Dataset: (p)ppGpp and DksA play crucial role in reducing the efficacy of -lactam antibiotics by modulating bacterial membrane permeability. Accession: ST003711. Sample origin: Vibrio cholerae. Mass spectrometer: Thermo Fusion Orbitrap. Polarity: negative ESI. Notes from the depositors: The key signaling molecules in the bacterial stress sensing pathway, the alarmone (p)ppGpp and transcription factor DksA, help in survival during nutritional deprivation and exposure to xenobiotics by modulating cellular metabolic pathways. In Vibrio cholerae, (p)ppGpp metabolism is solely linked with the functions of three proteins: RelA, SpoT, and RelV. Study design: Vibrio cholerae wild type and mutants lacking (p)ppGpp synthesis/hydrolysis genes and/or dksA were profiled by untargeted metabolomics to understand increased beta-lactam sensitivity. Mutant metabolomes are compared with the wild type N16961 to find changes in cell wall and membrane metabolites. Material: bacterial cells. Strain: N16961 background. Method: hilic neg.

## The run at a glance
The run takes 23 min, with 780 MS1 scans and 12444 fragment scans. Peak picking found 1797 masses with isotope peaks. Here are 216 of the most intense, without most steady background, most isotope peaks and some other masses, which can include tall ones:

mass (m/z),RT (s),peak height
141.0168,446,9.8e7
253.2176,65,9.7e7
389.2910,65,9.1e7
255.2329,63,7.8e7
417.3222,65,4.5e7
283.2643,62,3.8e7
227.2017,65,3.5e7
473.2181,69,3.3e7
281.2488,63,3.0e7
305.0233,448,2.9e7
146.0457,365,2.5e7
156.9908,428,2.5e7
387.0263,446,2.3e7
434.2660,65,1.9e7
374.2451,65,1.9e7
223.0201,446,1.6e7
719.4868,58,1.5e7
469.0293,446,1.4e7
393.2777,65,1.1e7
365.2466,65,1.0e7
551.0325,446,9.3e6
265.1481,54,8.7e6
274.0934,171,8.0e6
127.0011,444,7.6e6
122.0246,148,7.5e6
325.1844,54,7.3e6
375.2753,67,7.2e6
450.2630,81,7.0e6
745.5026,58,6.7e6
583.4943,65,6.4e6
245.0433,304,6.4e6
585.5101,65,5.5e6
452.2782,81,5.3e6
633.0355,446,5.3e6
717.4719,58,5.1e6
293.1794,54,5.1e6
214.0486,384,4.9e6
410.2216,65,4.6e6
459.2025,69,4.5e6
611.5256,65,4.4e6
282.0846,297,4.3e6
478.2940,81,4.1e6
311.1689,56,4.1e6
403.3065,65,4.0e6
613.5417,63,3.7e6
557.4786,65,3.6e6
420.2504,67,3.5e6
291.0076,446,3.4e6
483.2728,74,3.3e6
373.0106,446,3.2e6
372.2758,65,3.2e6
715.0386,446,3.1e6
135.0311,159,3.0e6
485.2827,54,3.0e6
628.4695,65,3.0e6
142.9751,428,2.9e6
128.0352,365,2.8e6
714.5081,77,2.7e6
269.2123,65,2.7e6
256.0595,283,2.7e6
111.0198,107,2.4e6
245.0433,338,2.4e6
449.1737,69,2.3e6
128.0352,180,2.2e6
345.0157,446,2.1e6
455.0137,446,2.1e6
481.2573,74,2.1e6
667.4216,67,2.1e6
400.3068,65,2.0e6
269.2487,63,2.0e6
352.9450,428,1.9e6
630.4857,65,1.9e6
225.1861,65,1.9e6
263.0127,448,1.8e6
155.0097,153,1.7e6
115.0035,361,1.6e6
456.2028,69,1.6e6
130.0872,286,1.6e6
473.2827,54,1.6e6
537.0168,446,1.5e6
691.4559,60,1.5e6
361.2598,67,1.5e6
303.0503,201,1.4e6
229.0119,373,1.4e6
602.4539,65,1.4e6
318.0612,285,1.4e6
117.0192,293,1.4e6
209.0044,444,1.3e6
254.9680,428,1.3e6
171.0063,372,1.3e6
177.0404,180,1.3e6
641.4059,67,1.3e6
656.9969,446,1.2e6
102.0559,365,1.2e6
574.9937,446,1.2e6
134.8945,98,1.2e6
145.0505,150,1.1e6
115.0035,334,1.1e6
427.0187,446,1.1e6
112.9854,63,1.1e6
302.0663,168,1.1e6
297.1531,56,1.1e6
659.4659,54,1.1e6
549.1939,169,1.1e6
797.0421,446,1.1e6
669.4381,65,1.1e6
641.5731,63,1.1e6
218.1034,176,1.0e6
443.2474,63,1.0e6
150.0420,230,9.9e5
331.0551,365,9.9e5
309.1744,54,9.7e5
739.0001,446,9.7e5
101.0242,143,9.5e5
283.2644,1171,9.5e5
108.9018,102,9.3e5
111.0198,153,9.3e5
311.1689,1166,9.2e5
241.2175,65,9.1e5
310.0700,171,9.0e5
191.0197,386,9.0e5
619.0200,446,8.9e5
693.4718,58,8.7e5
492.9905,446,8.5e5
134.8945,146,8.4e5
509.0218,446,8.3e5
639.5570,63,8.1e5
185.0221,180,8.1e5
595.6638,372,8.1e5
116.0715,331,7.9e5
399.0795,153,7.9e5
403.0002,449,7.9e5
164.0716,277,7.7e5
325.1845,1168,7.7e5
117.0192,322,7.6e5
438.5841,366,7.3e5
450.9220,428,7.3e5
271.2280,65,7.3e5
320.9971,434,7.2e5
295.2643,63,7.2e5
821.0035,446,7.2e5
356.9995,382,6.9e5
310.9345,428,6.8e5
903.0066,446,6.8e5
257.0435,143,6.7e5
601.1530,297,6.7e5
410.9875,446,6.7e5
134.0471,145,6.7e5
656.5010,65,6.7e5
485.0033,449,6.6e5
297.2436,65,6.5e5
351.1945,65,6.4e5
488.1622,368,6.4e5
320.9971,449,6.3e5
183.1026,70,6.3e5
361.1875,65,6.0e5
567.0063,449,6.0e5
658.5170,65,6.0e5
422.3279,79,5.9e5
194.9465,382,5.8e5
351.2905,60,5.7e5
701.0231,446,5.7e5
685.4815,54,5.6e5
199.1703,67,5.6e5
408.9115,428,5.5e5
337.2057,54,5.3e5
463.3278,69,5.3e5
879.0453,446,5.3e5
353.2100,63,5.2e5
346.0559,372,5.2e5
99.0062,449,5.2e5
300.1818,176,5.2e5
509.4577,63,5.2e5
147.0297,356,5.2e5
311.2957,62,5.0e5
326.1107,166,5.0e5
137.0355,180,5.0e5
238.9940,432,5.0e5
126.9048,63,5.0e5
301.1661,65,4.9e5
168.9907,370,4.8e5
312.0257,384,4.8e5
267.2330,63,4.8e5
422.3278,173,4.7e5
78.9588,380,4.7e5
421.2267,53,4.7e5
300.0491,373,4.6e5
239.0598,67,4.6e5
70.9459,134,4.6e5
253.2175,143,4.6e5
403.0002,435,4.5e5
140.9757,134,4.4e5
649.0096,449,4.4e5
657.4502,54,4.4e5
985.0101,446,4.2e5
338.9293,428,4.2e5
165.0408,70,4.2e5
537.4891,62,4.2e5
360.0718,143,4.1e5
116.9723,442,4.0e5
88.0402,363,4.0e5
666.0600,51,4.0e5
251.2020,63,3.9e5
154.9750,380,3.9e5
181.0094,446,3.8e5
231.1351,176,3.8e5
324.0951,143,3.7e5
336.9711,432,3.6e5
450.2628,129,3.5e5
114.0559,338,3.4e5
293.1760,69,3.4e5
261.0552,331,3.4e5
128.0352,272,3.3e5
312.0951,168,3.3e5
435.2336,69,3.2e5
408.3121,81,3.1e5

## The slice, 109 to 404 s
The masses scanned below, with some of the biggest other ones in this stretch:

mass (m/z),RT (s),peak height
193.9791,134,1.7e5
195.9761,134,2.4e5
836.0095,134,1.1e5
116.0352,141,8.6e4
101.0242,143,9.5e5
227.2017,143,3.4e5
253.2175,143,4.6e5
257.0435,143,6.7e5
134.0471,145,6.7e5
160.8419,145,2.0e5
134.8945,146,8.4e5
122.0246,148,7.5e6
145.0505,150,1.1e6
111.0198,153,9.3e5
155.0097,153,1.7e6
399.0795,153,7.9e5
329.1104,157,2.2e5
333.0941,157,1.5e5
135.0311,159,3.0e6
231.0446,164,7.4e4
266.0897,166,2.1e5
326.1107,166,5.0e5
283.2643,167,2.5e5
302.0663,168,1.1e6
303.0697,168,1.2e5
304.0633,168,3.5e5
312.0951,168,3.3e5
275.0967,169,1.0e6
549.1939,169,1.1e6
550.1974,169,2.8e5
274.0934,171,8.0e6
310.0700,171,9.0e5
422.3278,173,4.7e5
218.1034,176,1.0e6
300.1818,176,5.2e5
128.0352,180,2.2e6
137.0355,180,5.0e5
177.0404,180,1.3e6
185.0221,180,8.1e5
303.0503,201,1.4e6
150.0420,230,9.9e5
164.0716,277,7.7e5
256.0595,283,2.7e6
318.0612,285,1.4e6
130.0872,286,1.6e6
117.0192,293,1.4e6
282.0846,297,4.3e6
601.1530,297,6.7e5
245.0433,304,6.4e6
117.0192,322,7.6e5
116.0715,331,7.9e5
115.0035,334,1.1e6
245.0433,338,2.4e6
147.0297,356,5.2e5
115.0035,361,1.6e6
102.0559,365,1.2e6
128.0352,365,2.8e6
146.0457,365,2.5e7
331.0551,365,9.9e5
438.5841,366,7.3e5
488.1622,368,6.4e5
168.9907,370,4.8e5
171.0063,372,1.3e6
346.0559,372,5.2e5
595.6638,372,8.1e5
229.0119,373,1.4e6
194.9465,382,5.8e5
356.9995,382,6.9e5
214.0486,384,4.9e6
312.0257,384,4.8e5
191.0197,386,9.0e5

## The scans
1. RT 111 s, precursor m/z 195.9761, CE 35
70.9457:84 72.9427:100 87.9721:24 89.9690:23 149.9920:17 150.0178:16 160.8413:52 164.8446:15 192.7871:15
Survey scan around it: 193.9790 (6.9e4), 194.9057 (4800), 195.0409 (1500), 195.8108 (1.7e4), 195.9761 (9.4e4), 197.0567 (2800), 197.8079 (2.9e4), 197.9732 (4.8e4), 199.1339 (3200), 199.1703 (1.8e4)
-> Likely inorganic or metal-containing ion.

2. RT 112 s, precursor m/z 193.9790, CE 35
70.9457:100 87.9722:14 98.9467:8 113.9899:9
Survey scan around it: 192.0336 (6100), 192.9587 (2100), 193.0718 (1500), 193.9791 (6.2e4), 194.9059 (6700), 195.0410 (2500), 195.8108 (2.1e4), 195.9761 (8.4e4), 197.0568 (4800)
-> Likely inorganic or metal-containing ion.

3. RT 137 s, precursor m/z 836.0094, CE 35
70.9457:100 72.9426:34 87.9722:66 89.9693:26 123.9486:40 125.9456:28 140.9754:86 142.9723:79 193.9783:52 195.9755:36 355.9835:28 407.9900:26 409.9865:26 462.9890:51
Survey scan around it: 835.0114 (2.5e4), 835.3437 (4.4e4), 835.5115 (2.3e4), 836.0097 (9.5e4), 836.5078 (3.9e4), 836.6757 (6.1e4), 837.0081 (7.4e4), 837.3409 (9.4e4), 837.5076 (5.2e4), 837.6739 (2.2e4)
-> Likely multiply charged ion. This ion alone may not settle the call. The spectrum may be mixed.

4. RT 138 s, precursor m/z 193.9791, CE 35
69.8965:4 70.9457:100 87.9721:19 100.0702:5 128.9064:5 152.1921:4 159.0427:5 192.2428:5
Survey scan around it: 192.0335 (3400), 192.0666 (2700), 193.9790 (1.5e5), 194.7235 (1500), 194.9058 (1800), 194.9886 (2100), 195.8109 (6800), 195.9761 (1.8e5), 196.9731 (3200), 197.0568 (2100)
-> Likely inorganic or metal-containing ion.

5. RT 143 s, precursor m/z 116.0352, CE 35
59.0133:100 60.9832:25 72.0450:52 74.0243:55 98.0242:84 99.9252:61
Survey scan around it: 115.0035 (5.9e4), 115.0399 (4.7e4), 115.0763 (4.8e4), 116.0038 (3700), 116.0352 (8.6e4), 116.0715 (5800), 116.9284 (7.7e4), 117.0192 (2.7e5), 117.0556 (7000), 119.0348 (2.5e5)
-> Likely formula C4H7NO3 ([M-H]-, ion C4H6NO3-).
Fragment ions: 98.0242: C4H4NO2-; 74.0243: C2H4NO2-; 72.0450: C3H6NO-; 59.0133: C2H3O2-

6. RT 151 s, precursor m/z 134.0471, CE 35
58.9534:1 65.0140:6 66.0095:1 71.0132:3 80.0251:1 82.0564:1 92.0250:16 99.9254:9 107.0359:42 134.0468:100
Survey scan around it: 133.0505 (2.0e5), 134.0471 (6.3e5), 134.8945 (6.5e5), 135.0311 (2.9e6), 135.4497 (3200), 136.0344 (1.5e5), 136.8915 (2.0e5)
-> [M-H]- of Adenine (C5H5N5); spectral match. Nc1ncnc2nc[nH]c12 Stereochemistry is not determined. Compound class: Imidazopyrimidines.
Fragment ions: 134.0468: precursor; 107.0359: C4H3N4-; 92.0250: C4H2N3-; 80.0251: C3H2N3-; 65.0140: C3HN2-

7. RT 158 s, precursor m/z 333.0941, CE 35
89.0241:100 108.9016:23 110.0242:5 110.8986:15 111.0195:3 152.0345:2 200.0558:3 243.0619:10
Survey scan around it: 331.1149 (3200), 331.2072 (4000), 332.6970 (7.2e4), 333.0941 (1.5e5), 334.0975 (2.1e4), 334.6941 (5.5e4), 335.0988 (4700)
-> Ion formula probably C12H17N2O9-.
Fragment ions: 243.0619: C9H11N2O6-; 110.0242: C5H4NO2-; 89.0241: C3H5O3-

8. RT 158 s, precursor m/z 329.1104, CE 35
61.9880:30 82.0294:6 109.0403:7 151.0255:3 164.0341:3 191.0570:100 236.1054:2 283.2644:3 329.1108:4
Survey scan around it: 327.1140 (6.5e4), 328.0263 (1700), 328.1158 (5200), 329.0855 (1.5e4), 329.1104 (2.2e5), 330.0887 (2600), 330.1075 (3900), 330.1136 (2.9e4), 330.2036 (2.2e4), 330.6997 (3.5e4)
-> Precursor ion composition C12H17N4O7-; no structure assigned.
Fragment ions: 329.1108: precursor; 191.0570: C8H7N4O2-; 109.0403: C5H5N2O-; 82.0294: C4H4NO-

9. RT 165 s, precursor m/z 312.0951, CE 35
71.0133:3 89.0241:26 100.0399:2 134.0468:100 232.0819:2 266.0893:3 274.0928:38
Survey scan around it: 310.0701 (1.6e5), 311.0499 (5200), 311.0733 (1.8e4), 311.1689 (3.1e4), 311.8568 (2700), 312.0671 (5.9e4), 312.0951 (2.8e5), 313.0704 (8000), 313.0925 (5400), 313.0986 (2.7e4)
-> The ion is C11H14N5O6-.
Fragment ions: 134.0468: C5H4N5-; 89.0241: C3H5O3-

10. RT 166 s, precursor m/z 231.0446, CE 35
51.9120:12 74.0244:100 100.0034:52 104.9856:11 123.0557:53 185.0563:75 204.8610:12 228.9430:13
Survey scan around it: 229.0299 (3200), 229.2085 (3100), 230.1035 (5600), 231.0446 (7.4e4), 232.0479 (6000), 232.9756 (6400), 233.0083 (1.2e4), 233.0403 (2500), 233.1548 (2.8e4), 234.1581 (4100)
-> Likely formula C8H12N2O4S ([M-H]-, ion C8H11N2O4S-). Class: Carboxylic acids and derivatives.
Fragment ions: 185.0563: C7H9N2O4-; 123.0557: C6H7N2O-; 100.0034: C3H2NO3-; 74.0244: C2H4NO2-

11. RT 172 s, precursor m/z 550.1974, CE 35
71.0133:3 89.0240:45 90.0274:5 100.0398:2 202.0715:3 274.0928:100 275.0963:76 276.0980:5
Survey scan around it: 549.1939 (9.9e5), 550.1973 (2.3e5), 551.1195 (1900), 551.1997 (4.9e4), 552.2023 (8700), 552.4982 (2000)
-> Ion formula probably C22H33N2O14-. What was isolated is the M+1 isotope of that ion.

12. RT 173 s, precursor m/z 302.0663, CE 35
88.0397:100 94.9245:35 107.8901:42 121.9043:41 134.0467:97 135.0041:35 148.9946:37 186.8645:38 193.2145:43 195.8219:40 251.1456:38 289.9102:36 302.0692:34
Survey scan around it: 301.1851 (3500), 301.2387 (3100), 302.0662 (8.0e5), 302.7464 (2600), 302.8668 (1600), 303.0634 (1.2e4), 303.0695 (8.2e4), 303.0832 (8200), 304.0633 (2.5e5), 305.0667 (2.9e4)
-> Comes out with scan 9, and together they fit one molecule, C10H13N5O4, as [M+HCOO]- there and [M+Cl]- here. The ion is then C10H13ClN5O4-.

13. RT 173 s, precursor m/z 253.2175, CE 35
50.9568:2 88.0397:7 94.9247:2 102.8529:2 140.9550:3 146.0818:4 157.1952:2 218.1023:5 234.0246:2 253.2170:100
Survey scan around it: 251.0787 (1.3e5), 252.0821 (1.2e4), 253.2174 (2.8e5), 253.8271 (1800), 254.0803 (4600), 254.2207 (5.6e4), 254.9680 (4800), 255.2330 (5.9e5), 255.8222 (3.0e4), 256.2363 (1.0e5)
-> Ion formula probably C16H29O2-.

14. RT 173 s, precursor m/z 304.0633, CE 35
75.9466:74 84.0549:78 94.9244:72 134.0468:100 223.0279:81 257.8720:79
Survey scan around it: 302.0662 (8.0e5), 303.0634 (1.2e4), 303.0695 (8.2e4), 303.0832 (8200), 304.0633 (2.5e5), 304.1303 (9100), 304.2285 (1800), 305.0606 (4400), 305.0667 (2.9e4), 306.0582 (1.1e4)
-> Ion formula probably C10H13ClN5O4-. What was isolated is the M+2 isotope of that ion.

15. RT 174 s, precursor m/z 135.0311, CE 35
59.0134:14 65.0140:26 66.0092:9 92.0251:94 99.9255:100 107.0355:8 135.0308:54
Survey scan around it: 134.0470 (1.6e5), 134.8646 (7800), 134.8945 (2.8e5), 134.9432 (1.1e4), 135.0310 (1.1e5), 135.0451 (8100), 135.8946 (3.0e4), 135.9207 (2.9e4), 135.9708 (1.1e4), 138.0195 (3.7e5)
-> The ion is C5H3N4O-. Class: Imidazopyrimidines. A better scan would help confirm this. The spectrum may be mixed.
Fragment ions: 135.0308: precursor; 107.0355: C4H3N4-; 92.0251: C4H2N3-; 65.0140: C3HN2-

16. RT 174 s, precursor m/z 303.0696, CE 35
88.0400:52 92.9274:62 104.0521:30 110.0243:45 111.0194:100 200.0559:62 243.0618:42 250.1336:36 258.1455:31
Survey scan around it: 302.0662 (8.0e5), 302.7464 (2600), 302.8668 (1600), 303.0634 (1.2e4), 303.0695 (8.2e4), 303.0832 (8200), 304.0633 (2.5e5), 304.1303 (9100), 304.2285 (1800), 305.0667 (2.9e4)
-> Ion formula probably C10H13ClN5O4-. What was isolated is the M+1 isotope of that ion.

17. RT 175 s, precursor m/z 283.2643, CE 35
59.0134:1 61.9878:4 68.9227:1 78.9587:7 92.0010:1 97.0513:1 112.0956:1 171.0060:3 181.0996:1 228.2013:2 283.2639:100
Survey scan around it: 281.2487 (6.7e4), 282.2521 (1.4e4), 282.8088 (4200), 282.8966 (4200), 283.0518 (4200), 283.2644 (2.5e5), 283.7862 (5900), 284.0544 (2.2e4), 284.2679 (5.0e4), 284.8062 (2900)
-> Ion formula probably C18H35O2-.

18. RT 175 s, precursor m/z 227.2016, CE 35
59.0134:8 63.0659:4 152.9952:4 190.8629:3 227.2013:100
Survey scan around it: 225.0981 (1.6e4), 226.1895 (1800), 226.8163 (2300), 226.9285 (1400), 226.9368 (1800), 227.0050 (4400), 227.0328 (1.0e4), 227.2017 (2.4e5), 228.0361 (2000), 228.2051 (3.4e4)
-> The ion is C14H27O2-.

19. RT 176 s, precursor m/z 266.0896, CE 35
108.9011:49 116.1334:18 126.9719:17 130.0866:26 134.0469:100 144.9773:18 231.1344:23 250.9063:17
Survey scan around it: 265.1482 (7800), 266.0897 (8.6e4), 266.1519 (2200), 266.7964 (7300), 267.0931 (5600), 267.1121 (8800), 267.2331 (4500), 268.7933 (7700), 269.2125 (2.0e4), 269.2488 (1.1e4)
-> Elutes with scan 9, and the two masses fit one molecule, C10H13N5O4, as [M+HCOO]- there and [M-H]- here. [M-H]- of C10H13N5O4; a weak lead is Adenosine, Nc1ncnc2c1ncn2C1OC(CO)C(O)C1O or something close to it. Some main peaks are unassigned, so the spectrum may be mixed.

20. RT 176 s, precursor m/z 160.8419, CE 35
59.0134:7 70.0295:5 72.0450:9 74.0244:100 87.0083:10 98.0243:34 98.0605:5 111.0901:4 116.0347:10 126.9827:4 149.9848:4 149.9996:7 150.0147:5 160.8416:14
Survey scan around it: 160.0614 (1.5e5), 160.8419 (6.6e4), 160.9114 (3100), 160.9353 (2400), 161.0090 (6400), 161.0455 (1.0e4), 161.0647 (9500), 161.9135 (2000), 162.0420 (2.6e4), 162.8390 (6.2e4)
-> Unassigned.

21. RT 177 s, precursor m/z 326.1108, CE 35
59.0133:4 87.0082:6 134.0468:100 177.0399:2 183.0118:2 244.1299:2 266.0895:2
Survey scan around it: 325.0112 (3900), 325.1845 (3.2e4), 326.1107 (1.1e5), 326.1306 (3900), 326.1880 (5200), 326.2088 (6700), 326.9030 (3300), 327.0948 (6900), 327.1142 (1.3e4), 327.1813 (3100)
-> [M+CH3COO]- of C10H13N5O4, probably Adenosine, Nc1ncnc2c1ncn2C1OC(CO)C(O)C1O. Class: Purine nucleosides.
Possible structures for C10H13N5O4 [M+CH3COO]- (probability): Adenosine, Nc1ncnc2c1ncn2C1OC(CO)C(O)C1O, p=0.71; none of these, p=0.29
Fragment ions: 134.0468: C5H4N5- deprotonated adenine; 87.0082: C3H3O3-; 59.0133: C2H3O2-

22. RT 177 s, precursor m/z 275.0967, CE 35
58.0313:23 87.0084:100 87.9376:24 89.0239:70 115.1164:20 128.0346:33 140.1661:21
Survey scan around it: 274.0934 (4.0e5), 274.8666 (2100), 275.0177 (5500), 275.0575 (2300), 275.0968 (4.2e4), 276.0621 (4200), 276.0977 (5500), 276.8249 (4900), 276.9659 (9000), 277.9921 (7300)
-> Likely formula C11H17NO7 ([M-H]-, ion C11H16NO7-). What was isolated is the M+1 isotope of that ion.

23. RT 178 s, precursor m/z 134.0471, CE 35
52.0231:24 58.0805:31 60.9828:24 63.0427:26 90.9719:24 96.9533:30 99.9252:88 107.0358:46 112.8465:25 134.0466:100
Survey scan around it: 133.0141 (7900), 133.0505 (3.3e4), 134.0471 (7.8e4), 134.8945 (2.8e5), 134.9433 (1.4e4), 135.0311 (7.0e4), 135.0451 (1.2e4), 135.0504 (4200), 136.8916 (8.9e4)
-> The ion is C5H4N5-. A better scan would help confirm this. Some main peaks are unassigned, so the spectrum may be mixed.

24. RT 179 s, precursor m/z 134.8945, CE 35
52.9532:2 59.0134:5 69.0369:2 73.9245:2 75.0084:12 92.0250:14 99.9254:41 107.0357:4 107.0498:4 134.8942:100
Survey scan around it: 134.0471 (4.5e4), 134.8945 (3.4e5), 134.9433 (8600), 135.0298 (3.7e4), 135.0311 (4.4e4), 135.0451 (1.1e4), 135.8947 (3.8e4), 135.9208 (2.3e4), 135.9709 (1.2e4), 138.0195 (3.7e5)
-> Unassigned.

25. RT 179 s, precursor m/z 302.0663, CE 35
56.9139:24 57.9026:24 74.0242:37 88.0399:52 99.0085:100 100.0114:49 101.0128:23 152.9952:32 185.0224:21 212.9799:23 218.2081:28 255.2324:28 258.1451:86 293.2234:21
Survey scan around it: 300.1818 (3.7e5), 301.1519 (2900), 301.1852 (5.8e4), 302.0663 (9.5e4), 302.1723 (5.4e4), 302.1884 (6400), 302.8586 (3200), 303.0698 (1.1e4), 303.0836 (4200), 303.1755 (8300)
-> Appears at about the same time as scan 21, and together they fit one molecule, C10H13N5O4, as [M+CH3COO]- there and [M+Cl]- here. That would make the ion C10H13ClN5O4-.

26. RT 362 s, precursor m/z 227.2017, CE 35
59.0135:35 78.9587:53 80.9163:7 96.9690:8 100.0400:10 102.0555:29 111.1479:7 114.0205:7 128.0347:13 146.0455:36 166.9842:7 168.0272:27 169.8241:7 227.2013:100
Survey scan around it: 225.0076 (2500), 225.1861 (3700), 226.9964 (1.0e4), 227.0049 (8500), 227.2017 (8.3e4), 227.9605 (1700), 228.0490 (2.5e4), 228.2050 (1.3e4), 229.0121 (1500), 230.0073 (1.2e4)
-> Likely formula C14H28O2 ([M-H]-, ion C14H27O2-). Some main peaks are unassigned, so the spectrum may be mixed.

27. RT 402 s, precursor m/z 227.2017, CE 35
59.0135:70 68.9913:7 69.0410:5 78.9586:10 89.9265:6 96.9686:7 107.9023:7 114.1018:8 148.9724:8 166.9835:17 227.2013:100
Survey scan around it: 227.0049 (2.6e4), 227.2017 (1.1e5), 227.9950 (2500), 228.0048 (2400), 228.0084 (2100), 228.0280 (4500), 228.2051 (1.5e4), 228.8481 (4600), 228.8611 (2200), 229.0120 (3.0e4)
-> Likely formula C14H28O2 ([M-H]-, ion C14H27O2-).
Possible structures for C14H28O2 [M-H]- (probability): Myristic acid, CCCCCCCCCCCCCC(=O)O, p=0.46; none of these, p=0.54
Fragment ions: 227.2013: precursor; 59.0135: C2H3O2-

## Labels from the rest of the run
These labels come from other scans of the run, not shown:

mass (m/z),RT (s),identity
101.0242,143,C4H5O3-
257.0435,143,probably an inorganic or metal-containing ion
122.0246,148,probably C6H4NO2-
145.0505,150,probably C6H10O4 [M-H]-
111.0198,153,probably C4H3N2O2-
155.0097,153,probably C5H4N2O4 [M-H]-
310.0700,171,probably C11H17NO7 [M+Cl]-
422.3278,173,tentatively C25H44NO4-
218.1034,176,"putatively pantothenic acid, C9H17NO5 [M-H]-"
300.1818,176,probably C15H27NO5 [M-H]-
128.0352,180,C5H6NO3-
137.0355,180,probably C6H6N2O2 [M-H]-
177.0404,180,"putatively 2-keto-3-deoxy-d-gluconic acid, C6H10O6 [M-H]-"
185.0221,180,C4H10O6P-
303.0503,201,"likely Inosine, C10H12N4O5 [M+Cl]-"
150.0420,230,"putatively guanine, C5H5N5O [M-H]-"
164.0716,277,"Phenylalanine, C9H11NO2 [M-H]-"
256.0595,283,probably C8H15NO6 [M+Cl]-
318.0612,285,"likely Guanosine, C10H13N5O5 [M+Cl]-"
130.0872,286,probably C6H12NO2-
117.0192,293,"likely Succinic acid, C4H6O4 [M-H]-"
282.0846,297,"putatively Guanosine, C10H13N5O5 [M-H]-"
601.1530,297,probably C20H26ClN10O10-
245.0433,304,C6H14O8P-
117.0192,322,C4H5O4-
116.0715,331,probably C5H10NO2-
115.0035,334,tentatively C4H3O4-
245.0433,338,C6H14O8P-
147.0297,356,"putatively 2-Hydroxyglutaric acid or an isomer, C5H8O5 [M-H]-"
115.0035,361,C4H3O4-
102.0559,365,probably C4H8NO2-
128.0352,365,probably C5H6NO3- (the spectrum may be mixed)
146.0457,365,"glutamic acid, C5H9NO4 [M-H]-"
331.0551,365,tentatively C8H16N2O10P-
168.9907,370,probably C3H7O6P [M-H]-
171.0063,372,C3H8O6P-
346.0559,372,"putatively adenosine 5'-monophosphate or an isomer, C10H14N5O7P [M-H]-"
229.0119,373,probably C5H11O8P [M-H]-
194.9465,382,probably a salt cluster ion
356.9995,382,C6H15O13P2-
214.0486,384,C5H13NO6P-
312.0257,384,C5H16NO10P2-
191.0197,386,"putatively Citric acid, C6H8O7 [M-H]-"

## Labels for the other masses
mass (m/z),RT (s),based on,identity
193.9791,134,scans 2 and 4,probably an inorganic or metal-containing ion
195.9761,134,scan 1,probably an inorganic or metal-containing ion
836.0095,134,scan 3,probably a multiply charged ion
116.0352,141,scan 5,probably C4H7NO3 [M-H]-
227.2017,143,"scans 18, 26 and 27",probably C14H28O2 [M-H]- (the spectrum may be mixed)
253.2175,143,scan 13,tentatively C16H29O2-
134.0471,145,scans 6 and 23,"putatively Adenine, C5H5N5 [M-H]-"
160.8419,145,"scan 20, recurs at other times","no label (perhaps background, or a peak's tail)"
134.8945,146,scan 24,no label
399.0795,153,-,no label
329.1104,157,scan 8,C12H17N4O7-
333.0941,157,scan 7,tentatively C12H17N2O9-
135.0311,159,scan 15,probably C5H3N4O- (the spectrum may be mixed)
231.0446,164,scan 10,probably C8H12N2O4S [M-H]-
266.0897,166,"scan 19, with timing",probably [M-H]- of the molecule that gives 326.1107 (likely Adenosine)
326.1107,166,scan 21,"likely Adenosine, C10H13N5O4 [M+CH3COO]-"
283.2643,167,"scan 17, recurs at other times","tentatively C18H35O2- (perhaps background, or a peak's tail)"
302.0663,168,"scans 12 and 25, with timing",probably [M+Cl]- of the molecule that gives 326.1107 (likely Adenosine)
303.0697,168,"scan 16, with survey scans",probably an isotope peak of 302.0663
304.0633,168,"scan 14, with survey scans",probably an isotope peak of 302.0663
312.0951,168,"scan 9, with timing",probably [M+HCOO]- of the molecule that gives 326.1107 (likely Adenosine)
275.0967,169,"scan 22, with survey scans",probably an isotope peak of 274.0934
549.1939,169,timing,probably [2M-H]- of the molecule that gives 310.0700 (C11H17NO7)
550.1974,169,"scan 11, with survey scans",probably an isotope peak of 549.1939
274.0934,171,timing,probably [M-H]- of the molecule that gives 310.0700 (C11H17NO7)
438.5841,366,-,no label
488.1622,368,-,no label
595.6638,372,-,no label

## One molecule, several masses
- At 166 s, 4 masses probably come from one molecule, likely Adenosine (C10H13N5O4): 326.1107 [M+CH3COO]-, 266.0897 [M-H]-, 312.0951 [M+HCOO]- and 302.0663 [M+Cl]-.
- At 171 s, 3 masses probably come from one molecule, C11H17NO7: 310.0700 [M+Cl]-, 274.0934 [M-H]- and 549.1939 [2M-H]-.